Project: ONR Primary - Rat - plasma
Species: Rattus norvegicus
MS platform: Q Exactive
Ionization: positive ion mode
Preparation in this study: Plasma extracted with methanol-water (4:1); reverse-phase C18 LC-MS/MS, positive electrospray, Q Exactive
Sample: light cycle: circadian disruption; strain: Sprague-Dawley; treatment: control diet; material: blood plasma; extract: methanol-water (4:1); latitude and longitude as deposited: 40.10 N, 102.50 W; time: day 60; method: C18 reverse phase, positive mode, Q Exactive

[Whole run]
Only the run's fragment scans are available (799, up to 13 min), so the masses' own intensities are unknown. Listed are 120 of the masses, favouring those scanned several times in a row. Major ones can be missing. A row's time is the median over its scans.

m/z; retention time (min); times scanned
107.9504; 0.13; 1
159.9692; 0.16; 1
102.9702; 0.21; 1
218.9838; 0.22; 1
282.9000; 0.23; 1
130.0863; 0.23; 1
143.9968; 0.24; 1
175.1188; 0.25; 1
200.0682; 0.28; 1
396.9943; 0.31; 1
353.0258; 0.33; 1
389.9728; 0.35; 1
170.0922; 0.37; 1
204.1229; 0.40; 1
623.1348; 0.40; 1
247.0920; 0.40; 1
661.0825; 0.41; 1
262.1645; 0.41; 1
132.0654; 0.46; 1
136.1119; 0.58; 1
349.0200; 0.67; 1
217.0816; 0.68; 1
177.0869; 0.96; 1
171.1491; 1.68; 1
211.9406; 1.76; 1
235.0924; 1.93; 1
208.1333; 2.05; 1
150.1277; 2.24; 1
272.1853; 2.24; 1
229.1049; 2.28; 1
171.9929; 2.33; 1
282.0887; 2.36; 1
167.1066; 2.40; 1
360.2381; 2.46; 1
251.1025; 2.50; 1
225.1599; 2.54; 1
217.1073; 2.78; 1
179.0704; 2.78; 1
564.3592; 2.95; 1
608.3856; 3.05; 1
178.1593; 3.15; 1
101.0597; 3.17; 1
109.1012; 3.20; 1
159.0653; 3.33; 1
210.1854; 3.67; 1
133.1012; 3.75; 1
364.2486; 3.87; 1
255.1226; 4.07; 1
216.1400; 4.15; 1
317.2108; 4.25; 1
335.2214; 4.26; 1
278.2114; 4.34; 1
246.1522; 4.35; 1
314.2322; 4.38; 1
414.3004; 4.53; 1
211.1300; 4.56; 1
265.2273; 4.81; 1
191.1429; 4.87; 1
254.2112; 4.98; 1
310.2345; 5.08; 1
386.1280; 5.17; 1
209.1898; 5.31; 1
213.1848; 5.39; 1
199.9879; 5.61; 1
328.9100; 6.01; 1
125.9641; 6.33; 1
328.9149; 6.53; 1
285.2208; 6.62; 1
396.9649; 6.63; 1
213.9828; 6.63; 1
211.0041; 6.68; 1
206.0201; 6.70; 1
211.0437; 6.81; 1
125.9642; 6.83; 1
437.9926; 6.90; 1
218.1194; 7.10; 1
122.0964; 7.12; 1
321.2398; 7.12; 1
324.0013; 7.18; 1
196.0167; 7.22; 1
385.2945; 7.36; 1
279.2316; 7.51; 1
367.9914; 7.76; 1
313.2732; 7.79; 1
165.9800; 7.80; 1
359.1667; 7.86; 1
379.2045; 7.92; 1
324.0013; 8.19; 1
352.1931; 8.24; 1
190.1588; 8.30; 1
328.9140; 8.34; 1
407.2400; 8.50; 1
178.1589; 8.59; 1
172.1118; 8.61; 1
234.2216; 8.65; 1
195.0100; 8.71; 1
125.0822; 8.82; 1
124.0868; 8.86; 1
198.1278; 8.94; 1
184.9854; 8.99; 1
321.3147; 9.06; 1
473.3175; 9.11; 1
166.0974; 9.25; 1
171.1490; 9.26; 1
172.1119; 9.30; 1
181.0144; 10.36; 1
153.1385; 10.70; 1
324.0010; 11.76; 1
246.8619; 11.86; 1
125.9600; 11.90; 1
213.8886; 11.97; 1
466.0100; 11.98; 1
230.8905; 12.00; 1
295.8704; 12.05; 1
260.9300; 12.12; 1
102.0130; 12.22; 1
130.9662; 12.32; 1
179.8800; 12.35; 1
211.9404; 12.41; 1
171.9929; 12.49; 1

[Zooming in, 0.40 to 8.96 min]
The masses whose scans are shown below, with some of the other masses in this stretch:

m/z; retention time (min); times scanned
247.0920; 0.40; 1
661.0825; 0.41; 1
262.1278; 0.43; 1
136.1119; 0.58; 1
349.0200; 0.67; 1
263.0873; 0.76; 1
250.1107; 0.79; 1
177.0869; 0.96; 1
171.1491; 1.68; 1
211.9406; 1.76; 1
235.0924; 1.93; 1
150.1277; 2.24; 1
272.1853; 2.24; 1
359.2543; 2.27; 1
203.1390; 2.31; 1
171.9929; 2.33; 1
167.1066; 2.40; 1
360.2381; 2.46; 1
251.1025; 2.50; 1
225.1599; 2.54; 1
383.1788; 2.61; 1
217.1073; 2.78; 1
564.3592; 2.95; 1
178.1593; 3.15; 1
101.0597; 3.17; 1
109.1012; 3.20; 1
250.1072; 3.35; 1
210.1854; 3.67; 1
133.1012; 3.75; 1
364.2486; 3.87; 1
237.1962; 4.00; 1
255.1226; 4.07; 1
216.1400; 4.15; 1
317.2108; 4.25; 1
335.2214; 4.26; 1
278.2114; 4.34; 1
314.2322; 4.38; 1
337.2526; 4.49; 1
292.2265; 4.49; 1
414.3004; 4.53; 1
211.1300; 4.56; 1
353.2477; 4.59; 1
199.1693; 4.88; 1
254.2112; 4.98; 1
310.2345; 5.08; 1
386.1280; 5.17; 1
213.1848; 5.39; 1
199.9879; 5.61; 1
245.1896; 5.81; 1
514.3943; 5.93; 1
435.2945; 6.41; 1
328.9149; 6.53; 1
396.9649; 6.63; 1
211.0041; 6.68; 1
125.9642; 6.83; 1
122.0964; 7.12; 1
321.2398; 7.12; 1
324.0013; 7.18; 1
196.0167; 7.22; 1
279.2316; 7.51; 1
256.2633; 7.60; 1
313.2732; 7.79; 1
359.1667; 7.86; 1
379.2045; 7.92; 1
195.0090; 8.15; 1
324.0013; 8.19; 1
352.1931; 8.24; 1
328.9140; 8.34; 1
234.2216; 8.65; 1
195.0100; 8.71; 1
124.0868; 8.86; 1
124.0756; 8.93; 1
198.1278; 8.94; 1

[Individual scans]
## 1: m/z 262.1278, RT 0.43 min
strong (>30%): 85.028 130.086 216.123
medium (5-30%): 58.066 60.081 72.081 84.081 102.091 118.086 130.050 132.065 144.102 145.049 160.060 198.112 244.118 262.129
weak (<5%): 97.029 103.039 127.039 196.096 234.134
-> Fragments are those of a acylcarnitine. Mass fits CAR 4:1;O2, C11H19NO6, as [M+H]+. Only the carbons, unsaturation and extra oxygens of the chain are known.
Annotated peaks: 262.129 C11H20NO6+ precursor; 244.118 C11H18NO5+; 234.134 C10H20NO5+; 216.123 C10H18NO4+; 198.112 C10H16NO3+; 196.096 C10H14NO3+; 160.060 C6H10NO4+; 145.049 C6H9O4+; 144.102 C7H14NO2+; 132.065 C5H10NO3+; 130.086 C6H12NO2+; 130.050 C5H8NO3+; 127.039 C6H7O3+; 118.086 C5H12NO2+; 102.091 C5H12NO+; 97.029 C5H5O2+; 85.028 C4H5O2+; 84.081 C5H10N+; 72.081 C4H10N+; 60.081 C3H10N+; 58.066 C3H8N+

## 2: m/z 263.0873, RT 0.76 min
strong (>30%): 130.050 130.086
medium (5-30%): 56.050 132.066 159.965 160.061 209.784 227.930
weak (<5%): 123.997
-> C9H15N2O7+; most likely C9H14N2O7 as [M+H]+. No structure assigned. (p = 0.91). Class: Carboxylic acids and derivatives.
Annotated peaks: 160.061 C6H10NO4+; 132.066 C5H10NO3+; 130.086 C6H12NO2+; 130.050 C5H8NO3+; 56.050 C3H6N+

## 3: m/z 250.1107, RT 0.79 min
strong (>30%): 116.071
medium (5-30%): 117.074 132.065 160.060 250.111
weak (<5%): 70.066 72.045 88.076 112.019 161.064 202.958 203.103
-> Candidate ion formulas, none certain: C10H20NO4S+ 0.87. Assuming C10H20NO4S+: fragment formulas: 160.060 C6H10NO4+, 132.065 C5H10NO3+, 116.071 C5H10NO2+.

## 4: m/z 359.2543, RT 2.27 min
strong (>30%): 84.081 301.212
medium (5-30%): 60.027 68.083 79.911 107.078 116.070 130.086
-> C18H35N2O5+; most likely C18H34N2O5 as [M+H]+. No structure assigned. (p = 0.85).
Annotated peaks: 301.212 C15H29N2O4+; 130.086 C6H12NO2+; 116.070 C5H10NO2+; 84.081 C5H10N+

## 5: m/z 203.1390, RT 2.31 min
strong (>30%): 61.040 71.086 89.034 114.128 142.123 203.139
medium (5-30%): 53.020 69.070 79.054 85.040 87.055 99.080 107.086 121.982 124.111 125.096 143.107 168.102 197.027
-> The ion is C9H19N2O3+. (p = 1.00).
Annotated peaks: 203.139 C9H19N2O3+ precursor; 168.102 C9H14NO2+; 143.107 C8H15O2+; 142.123 C8H16NO+; 125.096 C8H13O+; 124.111 C8H14N+; 114.128 C7H16N+; 107.086 C8H11+; 99.080 C6H11O+; 89.034 C2H5N2O2+; 87.055 C3H7N2O+; 85.040 C3H5N2O+; 79.054 C6H7+; 71.086 C5H11+; 69.070 C5H9+

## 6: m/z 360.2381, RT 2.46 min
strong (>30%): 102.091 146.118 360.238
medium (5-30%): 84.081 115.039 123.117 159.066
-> The ion is C18H34NO6+. (p = 0.99).
Annotated peaks: 360.238 C18H34NO6+ precursor; 159.066 C7H11O4+; 146.118 C7H16NO2+; 123.117 C9H15+; 115.039 C5H7O3+; 102.091 C5H12NO+; 84.081 C5H10N+

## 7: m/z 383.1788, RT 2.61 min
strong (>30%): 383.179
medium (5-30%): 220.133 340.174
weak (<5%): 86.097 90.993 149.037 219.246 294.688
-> Neutral losses: HNCO to 340.174.

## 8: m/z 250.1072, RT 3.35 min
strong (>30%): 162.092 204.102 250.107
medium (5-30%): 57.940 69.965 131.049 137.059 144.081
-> The ion is C13H16NO4+. (p = 1.00).
Annotated peaks: 250.107 C13H16NO4+ precursor; 204.102 C12H14NO2+; 162.092 C10H12NO+; 144.081 C10H10N+; 137.059 C8H9O2+; 131.049 C9H7O+

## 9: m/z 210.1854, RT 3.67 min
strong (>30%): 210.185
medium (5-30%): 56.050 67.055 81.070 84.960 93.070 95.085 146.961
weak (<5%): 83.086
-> The ion is C13H24NO+. (p = 1.00).
Annotated peaks: 210.185 C13H24NO+ precursor; 95.085 C7H11+; 93.070 C7H9+; 83.086 C6H11+; 81.070 C6H9+; 67.055 C5H7+; 56.050 C3H6N+
Candidates for C13H23NO [M+H]+, with the chance of each: N-prop-2-ynyldecanamide, C#CCNC(=O)CCCCCCCCC 13%; not listed 87%

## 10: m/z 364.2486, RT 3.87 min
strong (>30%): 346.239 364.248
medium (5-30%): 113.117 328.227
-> The ion is C21H34NO4+. (p = 0.97).
Annotated peaks: 364.248 C21H34NO4+ precursor; 346.239 C21H32NO3+; 328.227 C21H30NO2+
Candidates for C21H33NO4 [M+H]+, with the chance of each: Cardiopetalidine, CCN1CC2(C)CCC(O)C34C5CC6CCC(O)(C5C6O)C(O)(CC23)C14 22%; CCN1CC2(C)CCC(O)C34C5CC6C(O)CC(O)(C(CC23)C14)C5C6O 7%; not listed 71%

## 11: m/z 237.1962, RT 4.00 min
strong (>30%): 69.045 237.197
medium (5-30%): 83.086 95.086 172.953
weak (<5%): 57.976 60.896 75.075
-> C14H25N2O+; most likely C14H24N2O as [M+H]+. No structure assigned. (p = 0.96).
Annotated peaks: 237.197 C14H25N2O+ precursor; 95.086 C7H11+; 83.086 C6H11+; 69.045 C3H5N2+

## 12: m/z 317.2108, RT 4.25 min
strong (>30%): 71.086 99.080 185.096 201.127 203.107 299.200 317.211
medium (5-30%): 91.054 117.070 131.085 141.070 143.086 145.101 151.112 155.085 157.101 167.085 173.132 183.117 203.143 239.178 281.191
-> The ion is C20H29O3+. (p = 1.00).
Annotated peaks: 317.211 C20H29O3+ precursor; 299.200 C20H27O2+; 281.191 C20H25O+; 203.143 C14H19O+; 203.107 C13H15O2+; 201.127 C14H17O+; 185.096 C13H13O+; 183.117 C14H15+; 173.132 C13H17+; 167.085 C13H11+; 157.101 C12H13+; 155.085 C12H11+; 151.112 C10H15O+; 145.101 C11H13+; 143.086 C11H11+; 141.070 C11H9+; 131.085 C10H11+; 117.070 C9H9+; 99.080 C6H11O+; 91.054 C7H7+; 71.086 C5H11+

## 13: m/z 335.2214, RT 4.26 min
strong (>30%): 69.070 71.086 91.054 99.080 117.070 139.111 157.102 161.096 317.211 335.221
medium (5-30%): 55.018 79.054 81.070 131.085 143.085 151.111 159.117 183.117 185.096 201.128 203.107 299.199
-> The ion is C20H31O4+. (p = 1.00).
Annotated peaks: 335.221 C20H31O4+ precursor; 317.211 C20H29O3+; 203.107 C13H15O2+; 201.128 C14H17O+; 183.117 C14H15+; 161.096 C11H13O+; 159.117 C12H15+; 157.102 C12H13+; 151.111 C10H15O+; 143.085 C11H11+; 139.111 C9H15O+; 131.085 C10H11+; 117.070 C9H9+; 99.080 C6H11O+; 91.054 C7H7+; 81.070 C6H9+; 79.054 C6H7+; 71.086 C5H11+; 69.070 C5H9+; 55.018 C3H3O+

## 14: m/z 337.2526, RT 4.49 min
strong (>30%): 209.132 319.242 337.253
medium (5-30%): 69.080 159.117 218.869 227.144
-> Best ion formula, uncertain: C24H33O+. (p = 0.84).
Annotated peaks: 337.253 C24H33O+ precursor; 319.242 C24H31+; 209.132 C16H17+; 159.117 C12H15+

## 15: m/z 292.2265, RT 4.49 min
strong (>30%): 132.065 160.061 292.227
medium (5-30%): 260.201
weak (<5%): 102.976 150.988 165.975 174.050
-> Best ion formula, uncertain: C18H30NO2+. A better scan would help confirm this.

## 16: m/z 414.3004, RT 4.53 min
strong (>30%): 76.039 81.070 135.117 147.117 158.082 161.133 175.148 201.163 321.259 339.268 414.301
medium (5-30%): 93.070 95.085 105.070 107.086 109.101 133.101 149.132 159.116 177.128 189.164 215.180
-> Neutral formula C26H43NO5 ([M+H-2H2O]+); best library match Glycoursodeoxycholic acid, SMILES CC(CCC(=O)NCC(=O)O)C1CCC2C3C(O)CC4CC(O)CCC4(C)C3CCC12C. Belongs to Lipids and lipid-like molecules / Steroids and steroid derivatives.
Annotated peaks: 414.301 C26H40NO3+ precursor; 339.268 C24H35O+; 321.259 C24H33+; 215.180 C16H23+; 201.163 C15H21+; 189.164 C14H21+; 177.128 C12H17O+; 175.148 C13H19+; 161.133 C12H17+; 159.116 C12H15+; 158.082 C7H12NO3+ (*C(C)CCC(=O)NCC(=O)O); 149.132 C11H17+; 147.117 C11H15+; 135.117 C10H15+; 133.101 C10H13+; 109.101 C8H13+; 107.086 C8H11+; 105.070 C8H9+; 95.085 C7H11+; 93.070 C7H9+; 81.070 C6H9+; 76.039 C2H6NO2+

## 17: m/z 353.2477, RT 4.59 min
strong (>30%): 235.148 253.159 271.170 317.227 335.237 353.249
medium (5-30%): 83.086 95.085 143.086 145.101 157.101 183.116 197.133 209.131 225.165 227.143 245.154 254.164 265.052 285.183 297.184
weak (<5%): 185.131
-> The ion is C24H33O2+. (p = 0.99).
Annotated peaks: 353.249 C24H33O2+ precursor; 335.237 C24H31O+; 317.227 C24H29+; 297.184 C20H25O2+; 271.170 C18H23O2+; 253.159 C18H21O+; 245.154 C16H21O2+; 235.148 C18H19+; 227.143 C16H19O+; 225.165 C17H21+; 197.133 C15H17+; 183.116 C14H15+; 157.101 C12H13+; 145.101 C11H13+; 143.086 C11H11+; 95.085 C7H11+; 83.086 C6H11+

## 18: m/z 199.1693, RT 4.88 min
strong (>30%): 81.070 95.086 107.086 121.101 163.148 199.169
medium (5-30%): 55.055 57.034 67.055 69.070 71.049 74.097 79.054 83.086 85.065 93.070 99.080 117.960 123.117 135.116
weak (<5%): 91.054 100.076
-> The ion is C12H23O2+. (p = 1.00).
Annotated peaks: 199.169 C12H23O2+ precursor; 163.148 C12H19+; 135.116 C10H15+; 123.117 C9H15+; 121.101 C9H13+; 107.086 C8H11+; 99.080 C6H11O+; 95.086 C7H11+; 93.070 C7H9+; 85.065 C5H9O+; 83.086 C6H11+; 81.070 C6H9+; 79.054 C6H7+; 71.049 C4H7O+; 69.070 C5H9+; 67.055 C5H7+; 57.034 C3H5O+; 55.055 C4H7+

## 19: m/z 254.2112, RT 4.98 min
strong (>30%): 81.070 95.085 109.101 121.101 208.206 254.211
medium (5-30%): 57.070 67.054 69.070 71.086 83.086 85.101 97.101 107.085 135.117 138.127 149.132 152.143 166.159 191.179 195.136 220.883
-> The ion is C15H28NO2+. (p = 1.00).
Annotated peaks: 254.211 C15H28NO2+ precursor; 208.206 C14H26N+; 191.179 C14H23+; 166.159 C11H20N+; 152.143 C10H18N+; 149.132 C11H17+; 138.127 C9H16N+; 135.117 C10H15+; 121.101 C9H13+; 109.101 C8H13+; 107.085 C8H11+; 97.101 C7H13+; 95.085 C7H11+; 85.101 C6H13+; 83.086 C6H11+; 81.070 C6H9+; 71.086 C5H11+; 69.070 C5H9+; 67.054 C5H7+; 57.070 C4H9+

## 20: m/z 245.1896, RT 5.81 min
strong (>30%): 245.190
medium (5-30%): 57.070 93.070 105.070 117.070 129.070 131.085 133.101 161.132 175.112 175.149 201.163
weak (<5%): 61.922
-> The ion is C17H25O+. (p = 1.00).
Annotated peaks: 245.190 C17H25O+ precursor; 201.163 C15H21+; 175.112 C12H15O+; 161.132 C12H17+; 133.101 C10H13+; 131.085 C10H11+; 129.070 C10H9+; 117.070 C9H9+; 105.070 C8H9+; 93.070 C7H9+; 57.070 C4H9+

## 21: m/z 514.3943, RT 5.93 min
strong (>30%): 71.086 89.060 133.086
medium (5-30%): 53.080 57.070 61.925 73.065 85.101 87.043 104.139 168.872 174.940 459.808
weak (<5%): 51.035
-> C25H56NO9+; most likely C25H52O9 as [M+NH4]+. No structure assigned. (p = 0.94).
Annotated peaks: 133.086 C6H13O3+; 89.060 C4H9O2+; 87.043 C4H7O2+; 85.101 C6H13+; 73.065 C4H9O+; 71.086 C5H11+; 57.070 C4H9+
Candidates for C25H52O9 [M+NH4]+, with the chance of each: CCCCCCCCCOCCOCCOCCOCCOCCOCCOCCOCCO 46%; CC(C)CCCCCCOCCOCCOCCOCCOCCOCCOCCOCCO (in silico) 3%; not listed 51%

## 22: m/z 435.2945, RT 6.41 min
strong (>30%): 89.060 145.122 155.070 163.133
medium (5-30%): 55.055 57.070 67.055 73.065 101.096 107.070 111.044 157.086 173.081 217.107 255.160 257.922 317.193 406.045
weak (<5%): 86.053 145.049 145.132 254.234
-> Bis[2-(2-butoxyethoxy)ethyl] hexandioate, C22H42O8, [M+H]+, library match (level 2). SMILES CCCCOCCOCCOC(=O)CCCCC(=O)OCCOCCOCCCC.
Annotated peaks: 217.107 C10H17O5+; 173.081 C8H13O4+; 163.133 C8H19O3+ (*OCCOCCOCCCC); 157.086 C8H13O3+; 155.070 C8H11O3+; 145.122 C8H17O2+ (*CCOCCOCCCC); 111.044 C6H7O2+; 107.070 C4H11O3+; 101.096 C6H13O+ (*CCOCCCC); 89.060 C4H9O2+; 73.065 C4H9O+ (*OCCCC); 67.055 C5H7+; 57.070 C4H9+ (*CCCC); 55.055 C4H7+

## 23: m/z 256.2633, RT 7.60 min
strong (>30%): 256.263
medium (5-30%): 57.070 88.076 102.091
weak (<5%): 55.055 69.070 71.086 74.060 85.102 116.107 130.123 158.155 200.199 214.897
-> [M+H]+, C16H33NO, CCCCCCCCCCCCCCCC(N)=O, Palmitamide [level 2] Branching and double-bond position are not determined by this spectrum.
Annotated peaks: 256.263 C16H34NO+ precursor; 130.123 C7H16NO+; 116.107 C6H14NO+; 102.091 C5H12NO+; 88.076 C4H10NO+; 85.102 C6H13+; 74.060 C3H8NO+; 71.086 C5H11+; 69.070 C5H9+; 57.070 C4H9+; 55.055 C4H7+

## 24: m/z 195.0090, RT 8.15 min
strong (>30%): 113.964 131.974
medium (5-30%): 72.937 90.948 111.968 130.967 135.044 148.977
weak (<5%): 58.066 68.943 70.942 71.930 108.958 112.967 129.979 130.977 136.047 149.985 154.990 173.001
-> Likely inorganic or metal-containing ion. (p = 0.80)

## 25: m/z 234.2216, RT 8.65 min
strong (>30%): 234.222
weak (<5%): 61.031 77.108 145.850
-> Best ion formula, uncertain: C16H28N+.

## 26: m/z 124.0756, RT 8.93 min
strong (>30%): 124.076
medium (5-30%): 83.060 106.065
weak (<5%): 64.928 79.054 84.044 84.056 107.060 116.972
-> C7H10NO+; most likely C7H9NO as [M+H]+. No structure assigned.

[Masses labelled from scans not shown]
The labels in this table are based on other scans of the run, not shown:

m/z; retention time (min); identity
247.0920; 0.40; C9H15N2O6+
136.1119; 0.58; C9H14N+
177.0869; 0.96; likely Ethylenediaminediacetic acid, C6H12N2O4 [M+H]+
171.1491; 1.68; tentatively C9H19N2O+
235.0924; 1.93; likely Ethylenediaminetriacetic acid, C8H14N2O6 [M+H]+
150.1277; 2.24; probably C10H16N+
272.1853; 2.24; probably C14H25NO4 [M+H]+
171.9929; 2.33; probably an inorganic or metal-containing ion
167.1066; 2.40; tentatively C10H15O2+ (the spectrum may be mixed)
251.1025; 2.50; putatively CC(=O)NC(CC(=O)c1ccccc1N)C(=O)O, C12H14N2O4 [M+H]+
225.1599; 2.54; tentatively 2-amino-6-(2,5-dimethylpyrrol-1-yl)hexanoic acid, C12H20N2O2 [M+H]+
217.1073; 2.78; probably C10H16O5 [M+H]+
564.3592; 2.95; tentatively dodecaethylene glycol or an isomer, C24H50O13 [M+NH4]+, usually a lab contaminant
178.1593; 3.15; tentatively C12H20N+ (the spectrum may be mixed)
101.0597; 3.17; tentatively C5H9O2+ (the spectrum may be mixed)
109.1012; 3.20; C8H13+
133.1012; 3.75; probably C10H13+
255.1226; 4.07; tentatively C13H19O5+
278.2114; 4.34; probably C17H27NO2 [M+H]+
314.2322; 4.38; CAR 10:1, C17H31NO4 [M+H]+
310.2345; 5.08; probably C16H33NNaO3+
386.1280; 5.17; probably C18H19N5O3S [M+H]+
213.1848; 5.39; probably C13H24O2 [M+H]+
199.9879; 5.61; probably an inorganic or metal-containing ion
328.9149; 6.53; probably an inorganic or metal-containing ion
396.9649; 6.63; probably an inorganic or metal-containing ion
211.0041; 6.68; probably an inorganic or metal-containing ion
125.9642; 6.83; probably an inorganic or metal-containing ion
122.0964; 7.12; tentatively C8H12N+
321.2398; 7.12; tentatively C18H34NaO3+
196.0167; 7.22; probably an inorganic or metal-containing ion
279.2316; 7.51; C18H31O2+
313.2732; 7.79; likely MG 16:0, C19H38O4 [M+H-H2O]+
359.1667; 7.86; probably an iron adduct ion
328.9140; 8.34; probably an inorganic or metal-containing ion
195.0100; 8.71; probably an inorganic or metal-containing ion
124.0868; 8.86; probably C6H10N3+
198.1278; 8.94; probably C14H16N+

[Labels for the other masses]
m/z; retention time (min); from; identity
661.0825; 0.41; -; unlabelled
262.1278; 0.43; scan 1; CAR 4:1;O2, C11H19NO6 [M+H]+
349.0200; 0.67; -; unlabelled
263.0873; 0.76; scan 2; probably C9H14N2O7 [M+H]+
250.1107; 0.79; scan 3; unlabelled
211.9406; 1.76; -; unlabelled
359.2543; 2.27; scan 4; probably C18H34N2O5 [M+H]+
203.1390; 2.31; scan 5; C9H19N2O3+
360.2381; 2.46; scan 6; C18H34NO6+
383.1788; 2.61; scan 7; unlabelled
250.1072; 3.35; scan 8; C13H16NO4+
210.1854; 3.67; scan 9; C13H24NO+
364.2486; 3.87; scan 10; C21H34NO4+
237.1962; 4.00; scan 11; probably C14H24N2O [M+H]+
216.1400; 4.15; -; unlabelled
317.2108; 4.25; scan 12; C20H29O3+
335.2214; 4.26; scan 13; C20H31O4+
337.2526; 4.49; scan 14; tentatively C24H33O+
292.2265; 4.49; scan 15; tentatively C18H30NO2+
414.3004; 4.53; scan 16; putatively Glycoursodeoxycholic acid, C26H43NO5 [M+H-2H2O]+
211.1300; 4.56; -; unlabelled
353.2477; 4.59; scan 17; C24H33O2+
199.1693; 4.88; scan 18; C12H23O2+
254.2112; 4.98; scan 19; C15H28NO2+
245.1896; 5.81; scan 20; C17H25O+
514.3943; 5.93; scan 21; probably C25H52O9 [M+NH4]+
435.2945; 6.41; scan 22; putatively Bis[2-(2-butoxyethoxy)ethyl] hexandioate, C22H42O8 [M+H]+, usually a lab contaminant
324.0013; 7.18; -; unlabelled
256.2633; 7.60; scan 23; putatively Palmitamide or an isomer, C16H33NO [M+H]+, usually a lab contaminant
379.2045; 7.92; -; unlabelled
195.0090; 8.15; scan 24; probably an inorganic or metal-containing ion
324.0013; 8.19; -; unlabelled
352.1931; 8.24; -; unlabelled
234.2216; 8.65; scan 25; tentatively C16H28N+
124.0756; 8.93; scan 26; probably C7H9NO [M+H]+